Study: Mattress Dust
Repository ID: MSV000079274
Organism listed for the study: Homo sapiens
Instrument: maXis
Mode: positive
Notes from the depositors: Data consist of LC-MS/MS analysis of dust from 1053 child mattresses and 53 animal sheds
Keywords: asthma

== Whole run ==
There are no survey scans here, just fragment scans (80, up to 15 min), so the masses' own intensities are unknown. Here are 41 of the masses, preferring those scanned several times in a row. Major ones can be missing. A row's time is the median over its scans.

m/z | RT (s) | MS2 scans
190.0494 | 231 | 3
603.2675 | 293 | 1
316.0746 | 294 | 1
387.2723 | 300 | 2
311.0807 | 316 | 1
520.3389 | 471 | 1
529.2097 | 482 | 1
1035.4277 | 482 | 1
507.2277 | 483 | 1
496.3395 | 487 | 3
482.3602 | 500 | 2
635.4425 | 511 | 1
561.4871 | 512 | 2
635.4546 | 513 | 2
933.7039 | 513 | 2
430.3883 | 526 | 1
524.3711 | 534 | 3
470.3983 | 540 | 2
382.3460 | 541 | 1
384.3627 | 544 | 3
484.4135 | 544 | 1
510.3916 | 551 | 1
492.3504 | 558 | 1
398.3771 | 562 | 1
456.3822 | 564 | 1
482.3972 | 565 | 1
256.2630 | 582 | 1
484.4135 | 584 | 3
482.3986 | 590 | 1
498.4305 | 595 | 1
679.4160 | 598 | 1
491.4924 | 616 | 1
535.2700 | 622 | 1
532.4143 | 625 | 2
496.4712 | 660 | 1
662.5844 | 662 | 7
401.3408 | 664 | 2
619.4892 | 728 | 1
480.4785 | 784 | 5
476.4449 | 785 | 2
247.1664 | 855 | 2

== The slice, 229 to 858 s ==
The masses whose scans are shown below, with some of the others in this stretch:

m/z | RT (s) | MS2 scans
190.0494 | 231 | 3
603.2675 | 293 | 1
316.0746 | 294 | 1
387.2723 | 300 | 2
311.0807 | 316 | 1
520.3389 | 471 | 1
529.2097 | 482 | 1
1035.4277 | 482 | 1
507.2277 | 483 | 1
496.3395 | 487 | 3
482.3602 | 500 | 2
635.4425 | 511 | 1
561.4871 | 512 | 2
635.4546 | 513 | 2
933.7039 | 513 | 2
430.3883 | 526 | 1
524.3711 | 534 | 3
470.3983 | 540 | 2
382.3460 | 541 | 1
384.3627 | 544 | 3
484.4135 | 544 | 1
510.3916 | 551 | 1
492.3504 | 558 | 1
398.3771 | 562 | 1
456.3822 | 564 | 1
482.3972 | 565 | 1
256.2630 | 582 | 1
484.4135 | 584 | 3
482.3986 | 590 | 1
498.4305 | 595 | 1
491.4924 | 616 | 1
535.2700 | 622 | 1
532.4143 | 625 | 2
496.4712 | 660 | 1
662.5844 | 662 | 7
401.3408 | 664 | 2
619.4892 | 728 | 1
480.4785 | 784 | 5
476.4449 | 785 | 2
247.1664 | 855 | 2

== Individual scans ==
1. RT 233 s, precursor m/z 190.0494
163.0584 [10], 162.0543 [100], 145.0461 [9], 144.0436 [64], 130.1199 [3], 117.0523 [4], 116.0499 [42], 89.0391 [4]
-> [M+H]+ of C10H7NO3, probably Kynurenic acid, O=C(O)c1cc(=O)c2ccccc2[nH]1. Likely class: Quinolines and derivatives.
Chance of each structure for C10H7NO3 [M+H]+:
- Kynurenic acid, O=C(O)c1cc(=O)c2ccccc2[nH]1, p=79%
- 8-hydroxy-2-quinolinecarboxylic acid, O=C(O)c1ccc2cccc(O)c2n1, p=5%
- other, p=16%
Annotated peaks:
- 116.0499 C8H6N+ loss of C2H2O3
- 144.0436 C9H6NO+ loss of CH2O2
- 162.0543 C9H8NO2+ loss of CO

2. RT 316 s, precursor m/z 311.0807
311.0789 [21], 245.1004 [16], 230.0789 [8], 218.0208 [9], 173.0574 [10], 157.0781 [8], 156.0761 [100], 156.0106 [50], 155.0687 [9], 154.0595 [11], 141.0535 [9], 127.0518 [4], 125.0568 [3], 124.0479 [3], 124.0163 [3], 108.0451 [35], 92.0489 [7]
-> [M+H]+ of C12H14N4O4S, probably Sulfadimethoxine, COc1cc(NS(=O)(=O)c2ccc(N)cc2)nc(OC)n1. Likely class: Benzene and substituted derivatives.
Chance of each structure for C12H14N4O4S [M+H]+:
- Sulfadimethoxine, COc1cc(NS(=O)(=O)c2ccc(N)cc2)nc(OC)n1, p=78%
- sulphamoprine, COc1cc(OC)nc(NS(=O)(=O)c2ccc(N)cc2)n1, p=9%
- Sulfadoxine, COc1ncnc(NS(=O)(=O)c2ccc(N)cc2)c1OC, p=5%
- other, p=8%
Annotated peaks:
- 92.0489 C6H6N+ from *c1ccc(N)cc1
- 108.0451 C6H6NO+
- 141.0535 C7H9O3+
- 154.0595 C6H8N3O2+ from *Nc1cc(OC)nc(OC)n1
- 156.0106 C6H6NO2S+ from *S(=O)(=O)c1ccc(N)cc1
- 156.0761 C6H10N3O2+ from *Nc1cc(OC)nc(OC)n1
- 245.1004 C12H13N4O2+ loss of H2O2S
- 311.0789 precursor

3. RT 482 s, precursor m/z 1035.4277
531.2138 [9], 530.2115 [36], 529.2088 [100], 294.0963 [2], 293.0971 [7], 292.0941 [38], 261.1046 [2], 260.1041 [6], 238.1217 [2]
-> The ion is C64H60N4NaO8+. Much of the strong signal is not assigned to this ion.

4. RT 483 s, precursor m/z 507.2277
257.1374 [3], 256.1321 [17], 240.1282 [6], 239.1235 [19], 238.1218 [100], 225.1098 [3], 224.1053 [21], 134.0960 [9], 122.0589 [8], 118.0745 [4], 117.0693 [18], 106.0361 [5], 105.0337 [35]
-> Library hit: Asperphenamate; C32H30N2O4; [M+H]+; O=C(NC(COC(=O)C(Cc1ccccc1)NC(=O)c1ccccc1)Cc1ccccc1)c1ccccc1. A positional isomer or stereoisomer could give the same spectrum. Belongs to Organic acids and derivatives > Carboxylic acids and derivatives.
Annotated peaks:
- 105.0337 C7H5O+ benzoyl
- 117.0693 C9H9+
- 122.0589 C7H8NO+ from *NC(=O)c1ccccc1
- 134.0960 C9H12N+
- 224.1053 C15H14NO+ from *C(Cc1ccccc1)NC(=O)c1ccccc1
- 238.1218 C16H16NO+ from *CC(Cc1ccccc1)NC(=O)c1ccccc1
- 256.1321 C16H18NO2+

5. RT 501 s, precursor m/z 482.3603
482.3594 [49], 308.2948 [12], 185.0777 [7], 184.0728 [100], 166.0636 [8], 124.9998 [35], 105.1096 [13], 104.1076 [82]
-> Likely the lipid LPC O-16:0 (C24H52NO6P, [M+H]+).
Annotated peaks:
- 104.1076 C5H14NO+
- 124.9998 C2H6O4P+
- 184.0728 C5H15NO4P+
- 482.3594 precursor

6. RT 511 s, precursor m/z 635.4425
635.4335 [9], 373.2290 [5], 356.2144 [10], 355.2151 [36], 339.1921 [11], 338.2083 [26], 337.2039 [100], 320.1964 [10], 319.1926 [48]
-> Ranked ion formulas (unconfirmed): C37H64O6P+, score 0.15. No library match.

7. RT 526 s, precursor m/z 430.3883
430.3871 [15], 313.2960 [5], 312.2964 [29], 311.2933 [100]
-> [M]+ of C25H52NO4; a weak lead is bis(2-hydroxyethyl)-methyl-(2-octadecanoyloxyethyl)azanium, CCCCCCCCCCCCCCCCCC(=O)OCC[N+](C)(CCO)CCO or something close to it.
Annotated peaks:
- 311.2933 C20H39O2+
- 430.3871 precursor

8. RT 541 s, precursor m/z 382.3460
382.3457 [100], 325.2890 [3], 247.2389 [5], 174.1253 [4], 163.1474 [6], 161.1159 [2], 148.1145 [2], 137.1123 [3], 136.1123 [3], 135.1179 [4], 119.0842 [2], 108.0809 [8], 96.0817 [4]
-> Ion formula probably C27H44N+.
Annotated peaks:
- 96.0817 C6H10N+
- 108.0809 C7H10N+
- 119.0842 C9H11+
- 135.1179 C10H15+
- 136.1123 C9H14N+
- 163.1474 C12H19+
- 247.2389 C18H31+
- 325.2890 C24H37+ loss of C3H7N
- 382.3457 precursor

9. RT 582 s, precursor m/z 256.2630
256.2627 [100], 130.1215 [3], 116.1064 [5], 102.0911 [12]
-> Likely formula C16H33NO ([M+H]+, ion C16H34NO+).
Chance of each structure for C16H33NO [M+H]+:
- N-(9-methyldecyl)pentanamide, CCCCC(=O)NCCCCCCCCC(C)C, p=33%
- N-undecylpentanamide, CCCCCCCCCCCNC(=O)CCCC, p=20%
- N,N-dimethyltetradecanamide, CCCCCCCCCCCCCC(=O)N(C)C, p=13%
- N-tetradecylacetamide, CCCCCCCCCCCCCCNC(C)=O, p=7%
- N-methylpentadecanamide, CCCCCCCCCCCCCCC(=O)NC, p=5%
- other, p=22%
Annotated peaks:
- 102.0911 C5H12NO+
- 116.1064 C6H14NO+
- 130.1215 C7H16NO+
- 256.2627 precursor

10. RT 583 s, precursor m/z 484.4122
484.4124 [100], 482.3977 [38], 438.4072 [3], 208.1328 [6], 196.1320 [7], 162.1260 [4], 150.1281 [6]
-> Ranked ion formulas (unconfirmed): C32H54NO2+, score 0.83. Top candidate: [M+H]+ of C32H53NO2. If C32H54NO2+: assigned product ions: 438.4072 C31H52N+, 208.1328 C12H18NO2+, 196.1320 C11H18NO2+, 162.1260 C11H16N+, 150.1281 C10H16N+. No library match.

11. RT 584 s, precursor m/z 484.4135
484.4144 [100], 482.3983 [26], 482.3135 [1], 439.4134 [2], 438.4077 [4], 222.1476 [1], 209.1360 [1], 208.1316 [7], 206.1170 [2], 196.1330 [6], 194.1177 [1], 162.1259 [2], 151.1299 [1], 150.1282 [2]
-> Mass differences fit CH2O2 to 438.4077. Ranked ion formulas (unconfirmed): C32H54NO2+, score 0.90. Top candidate: [M+H]+ of C32H53NO2. If C32H54NO2+: peaks explained: 438.4077 C31H52N+, 222.1476 C13H20NO2+, 208.1316 C12H18NO2+, 206.1170 C12H16NO2+, 196.1330 C11H18NO2+, 194.1177 C11H16NO2+, 162.1259 C11H16N+, 150.1282 C10H16N+. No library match.

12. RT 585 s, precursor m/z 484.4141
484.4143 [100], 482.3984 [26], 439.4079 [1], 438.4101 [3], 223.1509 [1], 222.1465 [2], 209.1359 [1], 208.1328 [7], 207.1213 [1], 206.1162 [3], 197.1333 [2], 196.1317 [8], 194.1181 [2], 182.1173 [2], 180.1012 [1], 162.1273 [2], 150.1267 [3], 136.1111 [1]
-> Mass differences fit CH2O2 to 438.4101. Ranked ion formulas (unconfirmed): C32H54NO2+, score 0.89. Top candidate: [M+H]+ of C32H53NO2. If C32H54NO2+: assigned ions: 438.4101 C31H52N+, 222.1465 C13H20NO2+, 208.1328 C12H18NO2+, 206.1162 C12H16NO2+, 196.1317 C11H18NO2+, 194.1181 C11H16NO2+, 182.1173 C10H16NO2+, 162.1273 C11H16N+, 150.1267 C10H16N+. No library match.

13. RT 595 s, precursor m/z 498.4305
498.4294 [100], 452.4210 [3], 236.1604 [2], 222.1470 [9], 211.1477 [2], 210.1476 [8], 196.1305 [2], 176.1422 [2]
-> Ion formula probably C33H56NO2+.
Annotated peaks:
- 176.1422 C12H18N+
- 210.1476 C12H20NO2+
- 211.1477 C16H19+
- 222.1470 C13H20NO2+
- 452.4210 C32H54N+ loss of CH2O2
- 498.4294 precursor

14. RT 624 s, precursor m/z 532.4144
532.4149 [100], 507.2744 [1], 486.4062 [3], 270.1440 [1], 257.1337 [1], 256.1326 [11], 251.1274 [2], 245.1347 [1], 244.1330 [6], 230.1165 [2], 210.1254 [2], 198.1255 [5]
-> Ion formula probably C36H54NO2+. This scan alone may not settle the call.
Annotated peaks:
- 198.1255 C14H16N+
- 210.1254 C15H16N+
- 230.1165 C14H16NO2+
- 244.1330 C15H18NO2+
- 256.1326 C16H18NO2+
- 486.4062 C35H52N+ loss of CH2O2
- 532.4149 precursor

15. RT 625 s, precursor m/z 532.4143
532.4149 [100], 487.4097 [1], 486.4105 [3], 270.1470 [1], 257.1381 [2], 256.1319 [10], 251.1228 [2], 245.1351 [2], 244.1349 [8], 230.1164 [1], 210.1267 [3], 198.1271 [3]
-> Ion formula probably C36H54NO2+. This scan alone may not settle the call.
Annotated peaks:
- 198.1271 C14H16N+
- 210.1267 C15H16N+
- 230.1164 C14H16NO2+
- 244.1349 C15H18NO2+
- 256.1319 C16H18NO2+
- 270.1470 C17H20NO2+
- 486.4105 C35H52N+ loss of CH2O2
- 532.4149 precursor

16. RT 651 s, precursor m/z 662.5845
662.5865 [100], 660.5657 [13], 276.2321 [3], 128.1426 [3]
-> Reads as inorganic or metal-containing ion.

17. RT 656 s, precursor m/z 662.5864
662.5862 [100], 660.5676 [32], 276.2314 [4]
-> Reads as inorganic or metal-containing ion. This scan alone may not settle the call.

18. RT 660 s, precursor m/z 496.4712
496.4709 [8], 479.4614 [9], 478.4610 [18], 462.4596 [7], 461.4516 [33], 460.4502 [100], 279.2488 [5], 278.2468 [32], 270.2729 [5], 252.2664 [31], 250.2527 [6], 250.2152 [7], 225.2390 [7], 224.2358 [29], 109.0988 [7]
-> Likely formula C31H61NO3 ([M+H]+, ion C31H62NO3+).
Annotated peaks:
- 224.2358 C15H30N+
- 250.2152 C16H28NO+
- 250.2527 C17H32N+
- 252.2664 C17H34N+
- 460.4502 C31H58NO+ loss of 2 H2O
- 478.4610 C31H60NO2+ loss of H2O
- 496.4709 precursor

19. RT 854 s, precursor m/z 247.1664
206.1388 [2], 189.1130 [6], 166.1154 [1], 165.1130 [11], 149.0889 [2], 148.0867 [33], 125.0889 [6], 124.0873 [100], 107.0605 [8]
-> Ion formula probably C12H19N6+.
Annotated peaks:
- 107.0605 C6H7N2+
- 124.0873 C6H10N3+
- 148.0867 C8H10N3+ loss of C4H9N3
- 165.1130 C8H13N4+ loss of C4H6N2
- 189.1130 C10H13N4+ loss of C2H6N2

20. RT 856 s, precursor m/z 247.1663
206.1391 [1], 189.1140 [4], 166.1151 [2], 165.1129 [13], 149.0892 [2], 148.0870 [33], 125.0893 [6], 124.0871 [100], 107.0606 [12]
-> Ion formula probably C12H19N6+.
Annotated peaks:
- 107.0606 C6H7N2+
- 124.0871 C6H10N3+
- 148.0870 C8H10N3+ loss of C4H9N3
- 165.1129 C8H13N4+ loss of C4H6N2

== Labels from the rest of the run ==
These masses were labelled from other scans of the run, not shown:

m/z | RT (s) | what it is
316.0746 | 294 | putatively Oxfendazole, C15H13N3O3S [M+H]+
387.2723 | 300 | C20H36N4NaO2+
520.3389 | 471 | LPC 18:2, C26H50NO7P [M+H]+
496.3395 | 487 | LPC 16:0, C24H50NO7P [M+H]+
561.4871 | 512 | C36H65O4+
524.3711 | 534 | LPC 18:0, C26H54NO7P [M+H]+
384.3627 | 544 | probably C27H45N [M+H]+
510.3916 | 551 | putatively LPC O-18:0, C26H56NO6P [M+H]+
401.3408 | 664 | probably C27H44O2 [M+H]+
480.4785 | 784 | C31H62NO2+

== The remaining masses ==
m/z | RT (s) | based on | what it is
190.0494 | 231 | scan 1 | likely Kynurenic acid, C10H7NO3 [M+H]+
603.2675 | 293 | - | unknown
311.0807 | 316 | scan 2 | likely Sulfadimethoxine, C12H14N4O4S [M+H]+, often an added standard
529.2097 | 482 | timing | probably [M+Na]+ of the molecule that gives 507.2277 (putatively Asperphenamate)
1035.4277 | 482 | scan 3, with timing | probably [2M+Na]+ of the molecule that gives 507.2277 (putatively Asperphenamate)
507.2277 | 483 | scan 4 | putatively Asperphenamate, C32H30N2O4 [M+H]+
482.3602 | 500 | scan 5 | likely LPC O-16:0, C24H52NO6P [M+H]+
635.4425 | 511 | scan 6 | unknown
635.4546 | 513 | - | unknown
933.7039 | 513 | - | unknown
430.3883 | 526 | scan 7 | tentatively bis(2-hydroxyethyl)-methyl-(2-octadecanoyloxyethyl)azanium or an isomer, C25H52NO4 [M]+, usually a lab contaminant
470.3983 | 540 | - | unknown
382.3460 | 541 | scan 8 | tentatively C27H44N+
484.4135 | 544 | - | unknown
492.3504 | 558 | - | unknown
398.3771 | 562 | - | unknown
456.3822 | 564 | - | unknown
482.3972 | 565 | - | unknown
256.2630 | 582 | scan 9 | probably C16H33NO [M+H]+
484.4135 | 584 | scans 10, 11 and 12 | unknown
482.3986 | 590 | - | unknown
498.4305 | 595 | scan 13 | tentatively C33H56NO2+
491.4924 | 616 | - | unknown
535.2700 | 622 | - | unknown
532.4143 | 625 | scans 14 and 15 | tentatively C36H54NO2+
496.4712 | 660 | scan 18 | probably C31H61NO3 [M+H]+
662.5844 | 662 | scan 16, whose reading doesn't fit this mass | unknown
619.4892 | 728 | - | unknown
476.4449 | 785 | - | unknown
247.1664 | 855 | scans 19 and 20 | tentatively C12H19N6+

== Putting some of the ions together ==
- At 483 s, 3 masses probably come from one molecule, putatively Asperphenamate (C32H30N2O4): 507.2277 [M+H]+, 529.2097 [M+Na]+ and 1035.4277 [2M+Na]+.